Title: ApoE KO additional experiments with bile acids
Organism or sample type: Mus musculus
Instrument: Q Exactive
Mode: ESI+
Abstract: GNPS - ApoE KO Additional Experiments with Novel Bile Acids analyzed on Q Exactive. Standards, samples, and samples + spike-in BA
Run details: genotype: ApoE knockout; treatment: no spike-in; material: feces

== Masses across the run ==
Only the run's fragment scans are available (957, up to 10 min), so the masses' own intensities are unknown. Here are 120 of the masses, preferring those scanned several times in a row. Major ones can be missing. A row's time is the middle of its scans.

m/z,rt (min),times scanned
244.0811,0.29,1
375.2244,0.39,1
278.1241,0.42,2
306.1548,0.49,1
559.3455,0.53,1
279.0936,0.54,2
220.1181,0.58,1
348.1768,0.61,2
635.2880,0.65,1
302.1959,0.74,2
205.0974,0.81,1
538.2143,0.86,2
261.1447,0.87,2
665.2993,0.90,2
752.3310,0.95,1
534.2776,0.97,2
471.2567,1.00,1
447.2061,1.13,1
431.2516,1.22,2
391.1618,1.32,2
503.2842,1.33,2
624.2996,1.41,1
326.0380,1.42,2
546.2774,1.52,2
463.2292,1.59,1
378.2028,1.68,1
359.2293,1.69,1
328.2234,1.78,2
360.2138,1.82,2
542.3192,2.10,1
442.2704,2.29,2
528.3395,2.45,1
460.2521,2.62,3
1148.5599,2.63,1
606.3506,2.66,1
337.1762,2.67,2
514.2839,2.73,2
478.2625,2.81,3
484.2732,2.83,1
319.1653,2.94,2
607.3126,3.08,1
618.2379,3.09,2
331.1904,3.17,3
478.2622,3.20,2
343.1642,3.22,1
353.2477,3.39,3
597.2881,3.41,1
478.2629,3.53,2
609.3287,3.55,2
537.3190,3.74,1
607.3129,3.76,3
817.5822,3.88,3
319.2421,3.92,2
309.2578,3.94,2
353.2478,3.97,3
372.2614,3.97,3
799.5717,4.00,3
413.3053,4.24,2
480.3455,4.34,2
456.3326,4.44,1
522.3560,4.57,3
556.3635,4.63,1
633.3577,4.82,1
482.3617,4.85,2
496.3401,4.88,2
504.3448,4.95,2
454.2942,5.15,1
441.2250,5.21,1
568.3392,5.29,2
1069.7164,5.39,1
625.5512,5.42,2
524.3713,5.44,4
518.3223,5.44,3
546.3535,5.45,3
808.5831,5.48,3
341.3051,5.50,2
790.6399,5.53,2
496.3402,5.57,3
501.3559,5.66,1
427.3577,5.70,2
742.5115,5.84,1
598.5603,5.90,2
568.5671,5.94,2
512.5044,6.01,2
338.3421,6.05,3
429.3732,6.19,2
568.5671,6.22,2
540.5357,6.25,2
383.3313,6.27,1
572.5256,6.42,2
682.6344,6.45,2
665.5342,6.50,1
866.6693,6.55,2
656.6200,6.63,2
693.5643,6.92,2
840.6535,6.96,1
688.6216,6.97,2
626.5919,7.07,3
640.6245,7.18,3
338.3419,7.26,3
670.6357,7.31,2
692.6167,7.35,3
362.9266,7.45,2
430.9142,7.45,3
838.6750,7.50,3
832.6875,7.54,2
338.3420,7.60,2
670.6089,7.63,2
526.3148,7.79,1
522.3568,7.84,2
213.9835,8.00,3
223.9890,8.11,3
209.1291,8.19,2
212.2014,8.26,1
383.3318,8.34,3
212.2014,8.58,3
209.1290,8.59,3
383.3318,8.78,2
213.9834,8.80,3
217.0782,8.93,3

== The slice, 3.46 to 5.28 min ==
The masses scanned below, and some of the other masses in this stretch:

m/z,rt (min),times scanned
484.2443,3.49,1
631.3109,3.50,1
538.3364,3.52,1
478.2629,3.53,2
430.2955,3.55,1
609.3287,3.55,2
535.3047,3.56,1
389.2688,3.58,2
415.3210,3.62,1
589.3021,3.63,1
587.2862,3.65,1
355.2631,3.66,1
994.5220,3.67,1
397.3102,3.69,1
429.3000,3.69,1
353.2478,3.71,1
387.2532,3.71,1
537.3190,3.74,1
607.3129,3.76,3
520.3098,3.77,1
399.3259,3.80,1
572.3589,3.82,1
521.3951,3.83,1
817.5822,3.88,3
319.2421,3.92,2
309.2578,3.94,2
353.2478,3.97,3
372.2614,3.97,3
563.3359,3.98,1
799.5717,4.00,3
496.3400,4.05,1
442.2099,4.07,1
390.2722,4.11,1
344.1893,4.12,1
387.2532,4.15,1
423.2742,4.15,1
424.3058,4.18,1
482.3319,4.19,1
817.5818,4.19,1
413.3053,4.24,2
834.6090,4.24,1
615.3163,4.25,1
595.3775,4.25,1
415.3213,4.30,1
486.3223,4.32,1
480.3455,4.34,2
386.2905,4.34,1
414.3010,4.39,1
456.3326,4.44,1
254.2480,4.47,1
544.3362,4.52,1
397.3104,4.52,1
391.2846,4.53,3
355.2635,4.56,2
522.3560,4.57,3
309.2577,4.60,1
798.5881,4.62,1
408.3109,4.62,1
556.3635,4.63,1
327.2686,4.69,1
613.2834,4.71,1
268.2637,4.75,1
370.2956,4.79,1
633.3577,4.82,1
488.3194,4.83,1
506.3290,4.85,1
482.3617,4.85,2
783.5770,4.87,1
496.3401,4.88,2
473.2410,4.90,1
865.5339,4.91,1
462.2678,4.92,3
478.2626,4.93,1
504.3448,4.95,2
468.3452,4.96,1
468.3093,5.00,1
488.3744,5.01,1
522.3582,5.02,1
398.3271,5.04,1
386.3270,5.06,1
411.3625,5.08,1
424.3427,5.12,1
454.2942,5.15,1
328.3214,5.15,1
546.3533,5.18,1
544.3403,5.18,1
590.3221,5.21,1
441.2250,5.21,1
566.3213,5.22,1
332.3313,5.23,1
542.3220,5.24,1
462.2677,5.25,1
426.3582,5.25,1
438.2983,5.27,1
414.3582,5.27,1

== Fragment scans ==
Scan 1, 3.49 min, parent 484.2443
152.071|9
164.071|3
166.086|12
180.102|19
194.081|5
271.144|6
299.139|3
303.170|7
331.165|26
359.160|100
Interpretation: C26H34N3O6+; most likely C26H33N3O6 as [M+H]+. No structure assigned. (p = 0.94). Class: Tetrapyrroles and derivatives.
Peak formulas, by exact mass: 359.160 C19H23N2O5+ | 331.165 C18H23N2O4+ | 303.170 C17H23N2O3+ | 271.144 C16H19N2O2+ | 194.081 C10H12NO3+ | 180.102 C10H14NO2+ | 166.086 C9H12NO2+ | 152.071 C8H10NO2+

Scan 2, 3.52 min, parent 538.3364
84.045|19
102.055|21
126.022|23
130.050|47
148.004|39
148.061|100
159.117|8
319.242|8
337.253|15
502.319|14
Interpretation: C29H48NO8+; most likely C29H47NO8 as [M+H]+. No structure assigned. (p = 0.94). Class: Steroids and steroid derivatives.
Peak formulas, by exact mass: 502.319 C29H44NO6+ (2 H2O lost) | 159.117 C12H15+ | 148.061 C5H10NO4+ | 130.050 C5H8NO3+ | 102.055 C4H8NO2+ | 84.045 C4H6NO+

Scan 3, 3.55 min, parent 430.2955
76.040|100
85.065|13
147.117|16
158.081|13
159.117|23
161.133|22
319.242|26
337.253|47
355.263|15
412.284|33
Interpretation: The ion is C26H40NO4+. (p = 1.00). Class: Steroids and steroid derivatives.
Peak formulas, by exact mass: 412.284 C26H38NO3+ (H2O lost) | 355.263 C24H35O2+ (C2H5NO2 lost) | 337.253 C24H33O+ (C2H7NO3 lost) | 319.242 C24H31+ | 161.133 C12H17+ | 159.117 C12H15+ | 158.081 C7H12NO3+ | 147.117 C11H15+ | 85.065 C5H9O+ | 76.040 C2H6NO2+

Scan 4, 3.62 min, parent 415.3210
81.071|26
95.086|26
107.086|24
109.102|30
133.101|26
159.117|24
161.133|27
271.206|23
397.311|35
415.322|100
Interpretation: The ion is C27H43O3+. (p = 1.00). Class: Steroids and steroid derivatives.
Peak formulas, by exact mass: 415.322 C27H43O3+ (precursor) | 397.311 C27H41O2+ (H2O lost) | 271.206 C19H27O+ | 161.133 C12H17+ | 159.117 C12H15+ | 133.101 C10H13+ | 109.102 C8H13+ | 107.086 C8H11+ | 95.086 C7H11+ | 81.071 C6H9+

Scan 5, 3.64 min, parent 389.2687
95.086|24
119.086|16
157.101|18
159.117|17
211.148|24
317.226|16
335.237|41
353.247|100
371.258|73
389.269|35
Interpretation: The ion is C24H37O4+. (p = 1.00). Class: Steroids and steroid derivatives.
Peak formulas, by exact mass: 389.269 C24H37O4+ (precursor) | 371.258 C24H35O3+ (H2O lost) | 353.247 C24H33O2+ (2 H2O lost) | 335.237 C24H31O+ (3 H2O lost) | 317.226 C24H29+ | 211.148 C16H19+ | 159.117 C12H15+ | 157.101 C12H13+ | 119.086 C9H11+ | 95.086 C7H11+

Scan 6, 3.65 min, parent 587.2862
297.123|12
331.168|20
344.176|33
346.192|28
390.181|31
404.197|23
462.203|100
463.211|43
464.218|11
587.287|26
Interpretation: C33H39N4O6+; most likely C33H38N4O6 as [M+H]+. No structure assigned. (p = 0.89). Class: Tetrapyrroles and derivatives.
Peak formulas, by exact mass: 587.287 C33H39N4O6+ (precursor) | 464.218 C26H30N3O5+ | 462.203 C26H28N3O5+ | 404.197 C24H26N3O3+ | 390.181 C23H24N3O3+ | 346.192 C22H24N3O+ | 344.176 C22H22N3O+ | 331.168 C21H21N3O+• | 297.123 C17H17N2O3+
Ranked candidates for C33H38N4O6 [M+H]+: C=CC1=C(C)C(=O)NC1=CC1=NC(=Cc2[nH]c(CC3NC(=O)C(CC)=C3C)c(C)c2CCC(=O)O)C(CCC(=O)O)=C1C (in silico), p=0.12 | something else, p=0.88

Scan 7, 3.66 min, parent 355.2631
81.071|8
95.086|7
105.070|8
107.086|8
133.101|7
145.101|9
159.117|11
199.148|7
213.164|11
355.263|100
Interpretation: The ion is C24H35O2+. (p = 1.00). Class: Steroids and steroid derivatives.
Peak formulas, by exact mass: 355.263 C24H35O2+ (precursor) | 213.164 C16H21+ | 199.148 C15H19+ | 159.117 C12H15+ | 145.101 C11H13+ | 133.101 C10H13+ | 107.086 C8H11+ | 105.070 C8H9+ | 95.086 C7H11+ | 81.071 C6H9+

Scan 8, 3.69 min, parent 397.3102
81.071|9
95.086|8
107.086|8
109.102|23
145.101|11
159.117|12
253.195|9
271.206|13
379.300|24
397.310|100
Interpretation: The ion is C27H41O2+. (p = 1.00). Class: Steroids and steroid derivatives.
Peak formulas, by exact mass: 397.310 C27H41O2+ (precursor) | 379.300 C27H39O+ (H2O lost) | 271.206 C19H27O+ | 253.195 C19H25+ | 159.117 C12H15+ | 145.101 C11H13+ | 109.102 C8H13+ | 107.086 C8H11+ | 95.086 C7H11+ | 81.071 C6H9+

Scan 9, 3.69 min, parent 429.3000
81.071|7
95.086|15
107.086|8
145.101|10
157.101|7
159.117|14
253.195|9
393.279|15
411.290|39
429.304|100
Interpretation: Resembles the [M+H]+ spectrum of 9-acetyl-17-hydroxy-10,14-dimethyl-20-oxahexacyclo[11.9.0.0<2,10>.0<4,9>.0<14, 19>.0<19,21>]docosane (CC(=O)C12CCCCC1CC1C3CC4OC45CC(O)CCC5(C)C3CCC12C, m/z 387.2894); the precursor differs by +C2H2O. 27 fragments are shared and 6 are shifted. Likely C27H40O4, observed as [M+H]+. The scaffold is a hypothesis.
Peak formulas, by exact mass: 429.304 C27H41O4+ (precursor) | 411.290 C27H39O3+ (H2O lost) | 393.279 C27H37O2+ (2 H2O lost) | 159.117 C12H15+ | 157.101 C12H13+ | 145.101 C11H13+ | 107.086 C8H11+ | 95.086 C7H11+ | 81.071 C6H9+

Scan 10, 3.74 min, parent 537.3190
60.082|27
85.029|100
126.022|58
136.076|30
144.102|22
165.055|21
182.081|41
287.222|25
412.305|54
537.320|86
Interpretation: C25H49N2O8S+; most likely C25H48N2O8S as [M+H]+. No structure assigned. (p = 0.71).
Peak formulas, by exact mass: 537.320 C25H49N2O8S+ (precursor) | 412.305 C23H42NO5+ | 287.222 C16H31O4+ | 182.081 C9H12NO3+ | 165.055 C9H9O3+ | 144.102 C7H14NO2+ | 136.076 C8H10NO+ | 126.022 C2H8NO3S+ | 85.029 C4H5O2+ | 60.082 C3H10N+
Ranked candidates for C25H48N2O8S [M+H]+: C[N+](C)(C)CC(CC(=O)[O-])OC(=O)CCCCCCCCCCCCCCC(=O)NCCS(=O)(=O)O (in silico), p=0.22 | something else, p=0.78

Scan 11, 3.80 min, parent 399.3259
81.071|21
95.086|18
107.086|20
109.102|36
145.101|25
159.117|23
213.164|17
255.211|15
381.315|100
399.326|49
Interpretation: The ion is C27H43O2+. (p = 1.00). Class: Steroids and steroid derivatives.
Peak formulas, by exact mass: 399.326 C27H43O2+ (precursor) | 381.315 C27H41O+ (H2O lost) | 255.211 C19H27+ | 213.164 C16H21+ | 159.117 C12H15+ | 145.101 C11H13+ | 109.102 C8H13+ | 107.086 C8H11+ | 95.086 C7H11+ | 81.071 C6H9+

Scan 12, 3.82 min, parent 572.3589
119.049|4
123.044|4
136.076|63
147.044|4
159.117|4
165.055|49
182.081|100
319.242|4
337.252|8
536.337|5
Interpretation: C33H50NO7+; most likely C33H49NO7 as [M+H]+. No structure assigned. (p = 1.00). Class: Steroids and steroid derivatives.
Peak formulas, by exact mass: 536.337 C33H46NO5+ (2 H2O lost) | 337.252 C24H33O+ | 319.242 C24H31+ | 182.081 C9H12NO3+ | 165.055 C9H9O3+ | 136.076 C8H10NO+ | 123.044 C7H7O2+

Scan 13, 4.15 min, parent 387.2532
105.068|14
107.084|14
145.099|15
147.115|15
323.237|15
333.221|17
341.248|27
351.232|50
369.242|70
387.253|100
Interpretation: The ion is C24H35O4+. (p = 0.98). Class: Steroids and steroid derivatives. This scan alone may not settle the call.
Peak formulas, by exact mass: 387.253 C24H35O4+ (precursor) | 369.242 C24H33O3+ (H2O lost) | 351.232 C24H31O2+ (2 H2O lost) | 341.248 C23H33O2+ (CH2O2 lost) | 333.221 C24H29O+ (3 H2O lost) | 323.237 C23H31O+ (CH2O2 + H2O lost)

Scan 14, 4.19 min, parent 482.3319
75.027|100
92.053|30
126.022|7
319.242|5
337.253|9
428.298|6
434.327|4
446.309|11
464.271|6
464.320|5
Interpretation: Tentatively CSCCNC(=O)CCC(C)C1CCC2C3C(O)C(O)C4CC(O)CCC4(C)C3CCC12C (C27H47NO4S, [M+H]+). (p = 0.57). Class: Steroids and steroid derivatives.
Peak formulas, by exact mass: 464.320 C27H46NO3S+ (H2O lost) | 446.309 C27H44NO2S+ (2 H2O lost) | 434.327 C26H44NO4+ (CH4S lost) | 428.298 C27H42NOS+ (3 H2O lost) | 337.253 C24H33O+ | 319.242 C24H31+ | 126.022 C2H8NO3S+ | 92.053 C3H10NS+ | 75.027 C3H7S+
Ranked candidates for C27H47NO4S [M+H]+: CSCCNC(=O)CCC(C)C1CCC2C3C(O)C(O)C4CC(O)CCC4(C)C3CCC12C, p=0.57 | CSCCNC(=O)CCC(C)C1CCC2C3C(O)CC4CC(O)CCC4(C)C3CC(O)C12C, p=0.17 | something else, p=0.26

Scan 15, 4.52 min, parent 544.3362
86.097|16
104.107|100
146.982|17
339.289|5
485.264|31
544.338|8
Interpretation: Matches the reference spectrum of LPC 18:1: C26H52NO7P, ion [M+Na]+. Compound class: lysophosphatidylcholine.
Peak formulas, by exact mass: 544.338 C26H52NNaO7P+ (precursor) | 485.264 C23H43NaO7P+ (C3H9N lost) | 339.289 C21H39O3+ | 146.982 C2H5NaO4P+ | 104.107 C5H14NO+ | 86.097 C5H12N+

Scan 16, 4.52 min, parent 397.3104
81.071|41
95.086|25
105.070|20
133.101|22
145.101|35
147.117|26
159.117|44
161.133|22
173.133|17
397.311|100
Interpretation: The ion is C27H41O2+. (p = 1.00). Class: Steroids and steroid derivatives.
Peak formulas, by exact mass: 397.311 C27H41O2+ (precursor) | 173.133 C13H17+ | 161.133 C12H17+ | 159.117 C12H15+ | 147.117 C11H15+ | 145.101 C11H13+ | 133.101 C10H13+ | 105.070 C8H9+ | 95.086 C7H11+ | 81.071 C6H9+

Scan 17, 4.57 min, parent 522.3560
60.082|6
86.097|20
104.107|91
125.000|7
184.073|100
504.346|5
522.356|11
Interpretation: Appears at about the same time as scan 15, and together they fit one molecule, C26H52NO7P, as [M+Na]+ there and [M+H]+ here. [M+H]+ of LPC 18:1, C26H52NO7P (rule-based lipid annotation).
Peak formulas, by exact mass: 522.356 C26H53NO7P+ (precursor) | 504.346 C26H51NO6P+ (H2O lost) | 184.073 C5H15NO4P+ | 125.000 C2H6O4P+ | 104.107 C5H14NO+ | 86.097 C5H12N+ | 60.082 C3H10N+

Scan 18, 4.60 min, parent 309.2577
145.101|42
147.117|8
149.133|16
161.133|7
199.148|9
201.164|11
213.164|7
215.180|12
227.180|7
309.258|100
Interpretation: The ion is C23H33+. Possibly formed in the source. (p = 0.96).
Peak formulas, by exact mass: 309.258 C23H33+ (precursor) | 227.180 C17H23+ (C6H10 lost) | 215.180 C16H23+ (C7H10 lost) | 213.164 C16H21+ (C7H12 lost) | 201.164 C15H21+ | 199.148 C15H19+ | 161.133 C12H17+ | 149.133 C11H17+ | 147.117 C11H15+ | 145.101 C11H13+

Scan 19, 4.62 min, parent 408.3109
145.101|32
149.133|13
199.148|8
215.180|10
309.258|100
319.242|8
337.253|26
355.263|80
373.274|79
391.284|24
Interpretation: C24H38O4, [M+NH4]+: 12-Ketolithocholic acid or an isomer (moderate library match). CC(CCC(=O)O)C1CCC2C3CCC4CC(O)CCC4(C)C3CC(=O)C12C. Compound class: Lipids and lipid-like molecules > Steroids and steroid derivatives.
Peak formulas, by exact mass: 391.284 C24H39O4+ (NH3 lost) | 373.274 C24H37O3+ (H2O + NH3 lost) | 355.263 C24H35O2+ (2 H2O + NH3 lost) | 337.253 C24H33O+ | 309.258 C23H33+ | 215.180 C16H23+ | 199.148 C15H19+ | 149.133 C11H17+ | 145.101 C11H13+

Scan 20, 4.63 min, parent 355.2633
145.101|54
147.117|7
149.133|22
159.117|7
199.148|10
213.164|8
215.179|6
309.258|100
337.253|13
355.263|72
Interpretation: The ion is C24H35O2+. (p = 1.00). Class: Steroids and steroid derivatives. Possibly formed in the source.
Peak formulas, by exact mass: 355.263 C24H35O2+ (precursor) | 337.253 C24H33O+ (H2O lost) | 309.258 C23H33+ (CH2O2 lost) | 215.179 C16H23+ | 213.164 C16H21+ | 199.148 C15H19+ | 159.117 C12H15+ | 149.133 C11H17+ | 147.117 C11H15+ | 145.101 C11H13+

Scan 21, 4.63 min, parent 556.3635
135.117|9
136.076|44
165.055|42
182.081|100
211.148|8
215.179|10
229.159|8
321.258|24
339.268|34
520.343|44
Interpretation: [M+H]+ of C33H49NO6: Tyr-DCA, CC(CCC(=O)NC(Cc1ccc(O)cc1)C(=O)O)C1CCC2C3CCC4CC(O)CCC4(C)C3CC(O)C12C, or an isomer much like it. (p = 0.97). Class: Steroids and steroid derivatives.
Peak formulas, by exact mass: 520.343 C33H46NO4+ (2 H2O lost) | 339.268 C24H35O+ | 321.258 C24H33+ | 229.159 C16H21O+ | 215.179 C16H23+ | 211.148 C16H19+ | 182.081 C9H12NO3+ | 165.055 C9H9O3+ | 136.076 C8H10NO+ | 135.117 C10H15+
Ranked candidates for C33H49NO6 [M+H]+: Tyr-DCA, CC(CCC(=O)NC(Cc1ccc(O)cc1)C(=O)O)C1CCC2C3CCC4CC(O)CCC4(C)C3CC(O)C12C, p=0.44 | Tyr-CDCA, CC(CCC(=O)NC(Cc1ccc(O)cc1)C(=O)O)C1CCC2C3C(O)CC4CC(O)CCC4(C)C3CCC12C, p=0.08 | something else, p=0.48

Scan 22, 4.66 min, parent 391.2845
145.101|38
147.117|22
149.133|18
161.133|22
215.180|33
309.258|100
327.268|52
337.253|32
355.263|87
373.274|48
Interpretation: [M+H]+ of 12-Ketolithocholic acid (C24H38O4); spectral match. C12CCC(C(C)CCC(=O)O)C1(C)C(=O)CC1C2CCC2CC(O)CCC21C. (Lipids and lipid-like molecules > Steroids and steroid derivatives).
Peak formulas, by exact mass: 373.274 C24H37O3+ (H2O lost) | 355.263 C24H35O2+ (2 H2O lost) | 337.253 C24H33O+ (3 H2O lost) | 327.268 C23H35O+ (CH2O2 + H2O lost) | 309.258 C23H33+ | 215.180 C16H23+ | 161.133 C12H17+ | 149.133 C11H17+ | 147.117 C11H15+ | 145.101 C11H13+

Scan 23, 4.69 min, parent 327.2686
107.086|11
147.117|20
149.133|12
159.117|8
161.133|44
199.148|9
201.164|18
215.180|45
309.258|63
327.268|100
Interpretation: The ion is C23H35O+. (p = 1.00). Class: Steroids and steroid derivatives.
Peak formulas, by exact mass: 327.268 C23H35O+ (precursor) | 309.258 C23H33+ (H2O lost) | 215.180 C16H23+ | 201.164 C15H21+ | 199.148 C15H19+ | 161.133 C12H17+ | 159.117 C12H15+ | 149.133 C11H17+ | 147.117 C11H15+ | 107.086 C8H11+

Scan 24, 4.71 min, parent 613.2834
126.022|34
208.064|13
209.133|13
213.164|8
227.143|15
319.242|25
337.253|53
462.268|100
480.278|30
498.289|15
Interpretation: The ion is C26H49N2O10S2+. (p = 0.97). Class: Steroids and steroid derivatives.
Peak formulas, by exact mass: 227.143 C16H19O+ | 213.164 C16H21+ | 208.064 C7H14NO4S+ | 126.022 C2H8NO3S+

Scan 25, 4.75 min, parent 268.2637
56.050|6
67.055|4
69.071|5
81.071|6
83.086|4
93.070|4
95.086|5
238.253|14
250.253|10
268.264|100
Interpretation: The ion is C17H34NO+. (p = 1.00).
Peak formulas, by exact mass: 268.264 C17H34NO+ (precursor) | 250.253 C17H32N+ (H2O lost) | 238.253 C16H32N+ (CH2O lost) | 95.086 C7H11+ | 93.070 C7H9+ | 83.086 C6H11+ | 81.071 C6H9+ | 69.071 C5H9+ | 67.055 C5H7+ | 56.050 C3H6N+

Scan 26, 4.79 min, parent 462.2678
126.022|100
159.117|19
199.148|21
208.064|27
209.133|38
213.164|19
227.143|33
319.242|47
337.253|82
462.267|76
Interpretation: Tentative composition C26H40NO4S+. (p = 0.64).
Peak formulas, by exact mass: 462.267 C26H40NO4S+ (precursor) | 337.253 C24H33O+ | 319.242 C24H31+ | 227.143 C16H19O+ | 213.164 C16H21+ | 209.133 C16H17+ | 208.064 C7H14NO4S+ | 199.148 C15H19+ | 159.117 C12H15+ | 126.022 C2H8NO3S+

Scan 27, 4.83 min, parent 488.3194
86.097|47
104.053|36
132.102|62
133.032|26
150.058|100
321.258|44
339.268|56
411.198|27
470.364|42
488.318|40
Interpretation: The ion is C29H46NO3S+. (p = 0.99). Class: Steroids and steroid derivatives.
Peak formulas, by exact mass: 488.318 C29H46NO3S+ (precursor) | 339.268 C24H35O+ | 321.258 C24H33+ | 150.058 C5H12NO2S+ | 133.032 C5H9O2S+ | 132.102 C6H14NO2+ | 104.053 C4H10NS+ | 86.097 C5H12N+

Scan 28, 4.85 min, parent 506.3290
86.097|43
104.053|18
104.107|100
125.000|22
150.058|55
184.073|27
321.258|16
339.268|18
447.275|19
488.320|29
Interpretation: Tentative composition C29H48NO4S+. Another ion of the same compound would help confirm this. (p = 0.53).
Peak formulas, by exact mass: 488.320 C29H46NO3S+ (H2O lost) | 339.268 C24H35O+ | 321.258 C24H33+ | 150.058 C5H12NO2S+ | 104.107 C5H14NO+ | 104.053 C4H10NS+ | 86.097 C5H12N+

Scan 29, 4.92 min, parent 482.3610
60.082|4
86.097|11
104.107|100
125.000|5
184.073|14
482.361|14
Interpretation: Lipid LPC O-16:0 (C24H52NO6P, [M+H]+), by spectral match. Class: ether lysophosphatidylcholine.
Peak formulas, by exact mass: 482.361 C24H53NO6P+ (precursor) | 184.073 C5H15NO4P+ | 125.000 C2H6O4P+ | 104.107 C5H14NO+ | 86.097 C5H12N+ | 60.082 C3H10N+

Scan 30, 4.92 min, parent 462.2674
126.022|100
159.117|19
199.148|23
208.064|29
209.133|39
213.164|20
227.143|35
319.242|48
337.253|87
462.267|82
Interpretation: Tentative composition C26H40NO4S+. (p = 0.64).
Peak formulas, by exact mass: 462.267 C26H40NO4S+ (precursor) | 337.253 C24H33O+ | 319.242 C24H31+ | 227.143 C16H19O+ | 213.164 C16H21+ | 209.133 C16H17+ | 208.064 C7H14NO4S+ | 199.148 C15H19+ | 159.117 C12H15+ | 126.022 C2H8NO3S+

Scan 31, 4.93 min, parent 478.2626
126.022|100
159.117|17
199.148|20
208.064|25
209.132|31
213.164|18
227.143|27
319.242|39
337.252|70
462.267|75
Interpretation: [M+H-2H2O]+ of C26H43NO7S; a weak lead is CC(CCC(=O)NCCS(=O)(=O)O)C1CCC2C3C(O)CC4CC(=O)CCC4(C)C3CC(O)C12C or something close to it. (p = 0.57).
Peak formulas, by exact mass: 337.252 C24H33O+ | 319.242 C24H31+ | 227.143 C16H19O+ | 213.164 C16H21+ | 209.132 C16H17+ | 208.064 C7H14NO4S+ | 199.148 C15H19+ | 159.117 C12H15+ | 126.022 C2H8NO3S+

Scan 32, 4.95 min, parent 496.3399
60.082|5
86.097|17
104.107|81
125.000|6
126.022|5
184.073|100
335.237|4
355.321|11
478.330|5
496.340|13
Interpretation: The ion is C24H51NO7P+. (p = 1.00). Class: Glycerophospholipids.
Peak formulas, by exact mass: 496.340 C24H51NO7P+ (precursor) | 478.330 C24H49NO6P+ (H2O lost) | 355.321 C22H43O3+ | 184.073 C5H15NO4P+ | 125.000 C2H6O4P+ | 104.107 C5H14NO+ | 86.097 C5H12N+ | 60.082 C3H10N+

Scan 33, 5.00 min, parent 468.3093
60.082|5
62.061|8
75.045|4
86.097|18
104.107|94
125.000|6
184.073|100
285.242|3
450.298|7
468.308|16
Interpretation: Level 3: LPC 14:0 | C22H46NO7P | [M+H]+.
Peak formulas, by exact mass: 468.308 C22H47NO7P+ (precursor) | 450.298 C22H45NO6P+ (H2O lost) | 184.073 C5H15NO4P+ | 125.000 C2H6O4P+ | 104.107 C5H14NO+ | 86.097 C5H12N+ | 75.045 C3H7O2+ | 62.061 C2H8NO+ | 60.082 C3H10N+

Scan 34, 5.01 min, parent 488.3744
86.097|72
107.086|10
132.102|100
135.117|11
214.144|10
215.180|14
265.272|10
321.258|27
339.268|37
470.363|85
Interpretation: [M+H-H2O]+ of C30H51NO5; a weak lead is leucinodeoxycholic acid, CC(C)CC(NC(=O)CCC(C)C1CCC2C3CCC4CC(O)CCC4(C)C3CC(O)C12C)C(=O)O or something close to it. (p = 0.51). Class: Steroids and steroid derivatives.
Peak formulas, by exact mass: 470.363 C30H48NO3+ (H2O lost) | 339.268 C24H35O+ | 215.180 C16H23+ | 214.144 C11H20NO3+ | 135.117 C10H15+ | 132.102 C6H14NO2+ | 107.086 C8H11+ | 86.097 C5H12N+

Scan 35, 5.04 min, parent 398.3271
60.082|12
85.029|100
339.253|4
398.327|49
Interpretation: The ion is C23H44NO4+. (p = 1.00). Class: Fatty Acyls.
Peak formulas, by exact mass: 398.327 C23H44NO4+ (precursor) | 85.029 C4H5O2+ | 60.082 C3H10N+

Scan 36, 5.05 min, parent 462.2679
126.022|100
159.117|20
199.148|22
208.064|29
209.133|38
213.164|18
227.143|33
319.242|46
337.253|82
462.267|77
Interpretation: Tentative composition C26H40NO4S+. (p = 0.64).
Peak formulas, by exact mass: 462.267 C26H40NO4S+ (precursor) | 337.253 C24H33O+ | 319.242 C24H31+ | 227.143 C16H19O+ | 213.164 C16H21+ | 209.133 C16H17+ | 208.064 C7H14NO4S+ | 199.148 C15H19+ | 159.117 C12H15+ | 126.022 C2H8NO3S+

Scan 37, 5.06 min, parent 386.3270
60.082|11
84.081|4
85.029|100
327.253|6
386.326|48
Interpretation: [M+H]+ of CAR 15:0, C22H43NO4 (rule-based lipid annotation). The spectrum gives chain length, not branching or attachment site.
Peak formulas, by exact mass: 386.326 C22H44NO4+ (precursor) | 327.253 C19H35O4+ (C3H9N lost) | 85.029 C4H5O2+ | 60.082 C3H10N+

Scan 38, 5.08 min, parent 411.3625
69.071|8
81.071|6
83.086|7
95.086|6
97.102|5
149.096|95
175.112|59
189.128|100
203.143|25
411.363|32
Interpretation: The ion is C29H47O+. (p = 0.99). Class: Prenol lipids.
Peak formulas, by exact mass: 411.363 C29H47O+ (precursor) | 203.143 C14H19O+ | 189.128 C13H17O+ | 175.112 C12H15O+ | 149.096 C10H13O+ | 97.102 C7H13+ | 95.086 C7H11+ | 83.086 C6H11+ | 81.071 C6H9+ | 69.071 C5H9+

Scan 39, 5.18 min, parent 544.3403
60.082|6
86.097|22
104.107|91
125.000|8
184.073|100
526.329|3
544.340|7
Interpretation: Fragments are those of a lysophosphatidylcholine. Mass fits LPC 20:4, C28H50NO7P, as [M+H]+.
Peak formulas, by exact mass: 544.340 C28H51NO7P+ (precursor) | 184.073 C5H15NO4P+ | 125.000 C2H6O4P+ | 104.107 C5H14NO+ | 86.097 C5H12N+ | 60.082 C3H10N+

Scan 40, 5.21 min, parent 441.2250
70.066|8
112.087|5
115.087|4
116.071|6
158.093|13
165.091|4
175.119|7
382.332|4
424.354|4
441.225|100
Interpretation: By mass alone: 158.093 C6H12N3O2+, 116.071 C5H10NO2+, 115.087 C5H11N2O+, 112.087 C5H10N3+, 70.066 C4H8N+. Formula candidates: C22H29N6O4+ 0.11.

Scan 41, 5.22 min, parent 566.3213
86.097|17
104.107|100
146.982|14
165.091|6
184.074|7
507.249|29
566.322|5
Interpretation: Comes out with scan 39, and together they fit one molecule, C28H50NO7P, as [M+H]+ there and [M+Na]+ here. Tentatively the lipid LPC 20:4 (C28H50NO7P, [M+Na]+). (p = 0.54).
Peak formulas, by exact mass: 566.322 C28H50NNaO7P+ (precursor) | 507.249 C25H41NaO7P+ (C3H9N lost) | 165.091 C10H13O2+ | 146.982 C2H5NaO4P+ | 104.107 C5H14NO+ | 86.097 C5H12N+

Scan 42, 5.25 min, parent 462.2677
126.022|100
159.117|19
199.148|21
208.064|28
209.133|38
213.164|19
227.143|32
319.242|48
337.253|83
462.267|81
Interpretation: Tentative composition C26H40NO4S+. (p = 0.64).
Peak formulas, by exact mass: 462.267 C26H40NO4S+ (precursor) | 337.253 C24H33O+ | 319.242 C24H31+ | 227.143 C16H19O+ | 213.164 C16H21+ | 209.133 C16H17+ | 208.064 C7H14NO4S+ | 199.148 C15H19+ | 159.117 C12H15+ | 126.022 C2H8NO3S+

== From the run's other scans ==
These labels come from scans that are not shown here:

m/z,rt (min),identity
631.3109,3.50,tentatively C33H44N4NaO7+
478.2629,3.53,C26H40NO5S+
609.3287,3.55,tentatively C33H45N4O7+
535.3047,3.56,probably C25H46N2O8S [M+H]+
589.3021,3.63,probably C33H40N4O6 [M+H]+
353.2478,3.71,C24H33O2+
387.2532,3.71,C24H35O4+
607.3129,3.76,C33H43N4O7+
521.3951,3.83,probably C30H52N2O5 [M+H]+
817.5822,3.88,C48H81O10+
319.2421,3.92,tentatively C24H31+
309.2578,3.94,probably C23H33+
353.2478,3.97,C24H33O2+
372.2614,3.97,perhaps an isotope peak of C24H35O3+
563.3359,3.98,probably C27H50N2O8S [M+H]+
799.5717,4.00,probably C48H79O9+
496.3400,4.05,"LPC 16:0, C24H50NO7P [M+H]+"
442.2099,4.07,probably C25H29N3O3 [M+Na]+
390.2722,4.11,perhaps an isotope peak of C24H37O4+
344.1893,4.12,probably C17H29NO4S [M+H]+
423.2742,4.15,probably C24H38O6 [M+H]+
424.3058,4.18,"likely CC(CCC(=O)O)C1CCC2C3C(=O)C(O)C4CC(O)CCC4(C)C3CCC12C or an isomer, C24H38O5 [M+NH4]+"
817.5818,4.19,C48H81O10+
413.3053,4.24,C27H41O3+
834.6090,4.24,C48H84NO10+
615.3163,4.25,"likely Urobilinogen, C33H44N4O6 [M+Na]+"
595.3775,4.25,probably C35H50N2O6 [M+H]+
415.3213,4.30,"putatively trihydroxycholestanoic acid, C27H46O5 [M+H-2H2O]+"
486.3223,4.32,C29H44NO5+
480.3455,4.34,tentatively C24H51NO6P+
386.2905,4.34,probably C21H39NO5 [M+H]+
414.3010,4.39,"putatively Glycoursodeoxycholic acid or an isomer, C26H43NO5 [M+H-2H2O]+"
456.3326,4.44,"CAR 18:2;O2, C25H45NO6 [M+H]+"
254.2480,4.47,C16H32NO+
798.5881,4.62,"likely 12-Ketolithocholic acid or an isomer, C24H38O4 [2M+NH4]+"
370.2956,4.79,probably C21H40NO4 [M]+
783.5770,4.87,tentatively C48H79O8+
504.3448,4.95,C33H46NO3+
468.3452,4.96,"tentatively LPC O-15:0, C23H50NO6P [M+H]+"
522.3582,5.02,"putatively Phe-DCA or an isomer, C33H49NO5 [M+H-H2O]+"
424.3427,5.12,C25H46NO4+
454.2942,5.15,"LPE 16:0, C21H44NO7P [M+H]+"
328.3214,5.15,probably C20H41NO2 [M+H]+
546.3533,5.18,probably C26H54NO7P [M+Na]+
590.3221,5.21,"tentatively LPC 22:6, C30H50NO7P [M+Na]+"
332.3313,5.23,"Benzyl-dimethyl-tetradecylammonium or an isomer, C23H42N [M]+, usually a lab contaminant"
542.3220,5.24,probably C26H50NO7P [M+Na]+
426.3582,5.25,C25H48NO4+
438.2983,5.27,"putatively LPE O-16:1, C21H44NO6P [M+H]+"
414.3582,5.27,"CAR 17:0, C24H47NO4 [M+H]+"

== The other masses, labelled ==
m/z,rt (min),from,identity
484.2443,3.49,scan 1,probably C26H33N3O6 [M+H]+
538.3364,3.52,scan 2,probably C29H47NO8 [M+H]+
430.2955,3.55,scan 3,C26H40NO4+
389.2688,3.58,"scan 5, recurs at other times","C24H37O4+ (perhaps background, or a peak's tail)"
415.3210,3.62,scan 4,C27H43O3+
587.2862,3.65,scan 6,probably C33H38N4O6 [M+H]+
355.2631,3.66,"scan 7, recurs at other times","C24H35O2+ (perhaps background, or a peak's tail)"
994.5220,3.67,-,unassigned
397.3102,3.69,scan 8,C27H41O2+
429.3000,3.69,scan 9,probably C27H40O4 [M+H]+
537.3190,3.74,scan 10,probably C25H48N2O8S [M+H]+
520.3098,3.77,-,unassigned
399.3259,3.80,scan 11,C27H43O2+
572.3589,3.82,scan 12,probably C33H49NO7 [M+H]+
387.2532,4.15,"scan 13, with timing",probably [M+H-2H2O]+ of the molecule that gives 423.2742 (C24H38O6)
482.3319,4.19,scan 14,"tentatively CSCCNC(=O)CCC(C)C1CCC2C3C(O)C(O)C4CC(O)CCC4(C)C3CCC12C, C27H47NO4S [M+H]+"
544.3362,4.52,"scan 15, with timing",probably [M+Na]+ of the molecule that gives 522.3560 (LPC 18:1)
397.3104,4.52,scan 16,C27H41O2+
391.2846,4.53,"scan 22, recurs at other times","putatively 12-Ketolithocholic acid, C24H38O4 [M+H]+ (perhaps background, or a peak's tail)"
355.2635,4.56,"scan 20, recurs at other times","C24H35O2+ (perhaps background, or a peak's tail)"
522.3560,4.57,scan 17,"LPC 18:1, C26H52NO7P [M+H]+"
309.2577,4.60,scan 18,probably C23H33+
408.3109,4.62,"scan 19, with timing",probably [M+NH4]+ of the molecule that gives 798.5881 (likely 12-Ketolithocholic acid or an isomer)
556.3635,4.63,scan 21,"Tyr-DCA or an isomer, C33H49NO6 [M+H]+"
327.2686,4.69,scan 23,C23H35O+
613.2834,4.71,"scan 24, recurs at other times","C26H49N2O10S2+ (perhaps background, or a peak's tail)"
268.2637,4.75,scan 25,C17H34NO+
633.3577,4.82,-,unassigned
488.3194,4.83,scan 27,C29H46NO3S+
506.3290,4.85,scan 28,tentatively C29H48NO4S+
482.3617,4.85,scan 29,"putatively LPC O-16:0, C24H52NO6P [M+H]+"
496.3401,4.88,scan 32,C24H51NO7P+
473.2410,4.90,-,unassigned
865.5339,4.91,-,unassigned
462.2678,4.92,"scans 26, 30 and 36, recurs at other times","tentatively C26H40NO4S+ (perhaps background, or a peak's tail)"
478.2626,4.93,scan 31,"tentatively CC(CCC(=O)NCCS(=O)(=O)O)C1CCC2C3C(O)CC4CC(=O)CCC4(C)C3CC(O)C12C or an isomer, C26H43NO7S [M+H-2H2O]+"
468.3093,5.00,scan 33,"LPC 14:0, C22H46NO7P [M+H]+"
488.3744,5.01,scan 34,"tentatively leucinodeoxycholic acid or an isomer, C30H51NO5 [M+H-H2O]+"
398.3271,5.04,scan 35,C23H44NO4+
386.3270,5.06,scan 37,"CAR 15:0, C22H43NO4 [M+H]+"
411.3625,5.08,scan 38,C29H47O+
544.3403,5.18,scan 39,"LPC 20:4, C28H50NO7P [M+H]+"
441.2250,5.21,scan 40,unassigned
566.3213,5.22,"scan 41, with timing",probably [M+Na]+ of the molecule that gives 544.3403 (LPC 20:4)
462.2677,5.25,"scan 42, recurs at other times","tentatively C26H40NO4S+ (perhaps background, or a peak's tail)"

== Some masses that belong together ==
- At 4.15 min, 2 masses probably come from one molecule, C24H38O6: 423.2742 [M+H]+ and 387.2532 [M+H-2H2O]+.
- At 4.57 min, 2 masses probably come from one molecule, LPC 18:1 (C26H52NO7P): 522.3560 [M+H]+ and 544.3362 [M+Na]+.
- At 4.62 min, 2 masses probably come from one molecule, likely 12-Ketolithocholic acid or an isomer (C24H38O4): 798.5881 [2M+NH4]+ and 408.3109 [M+NH4]+.
- At 5.18 min, 2 masses probably come from one molecule, LPC 20:4 (C28H50NO7P): 544.3403 [M+H]+ and 566.3213 [M+Na]+.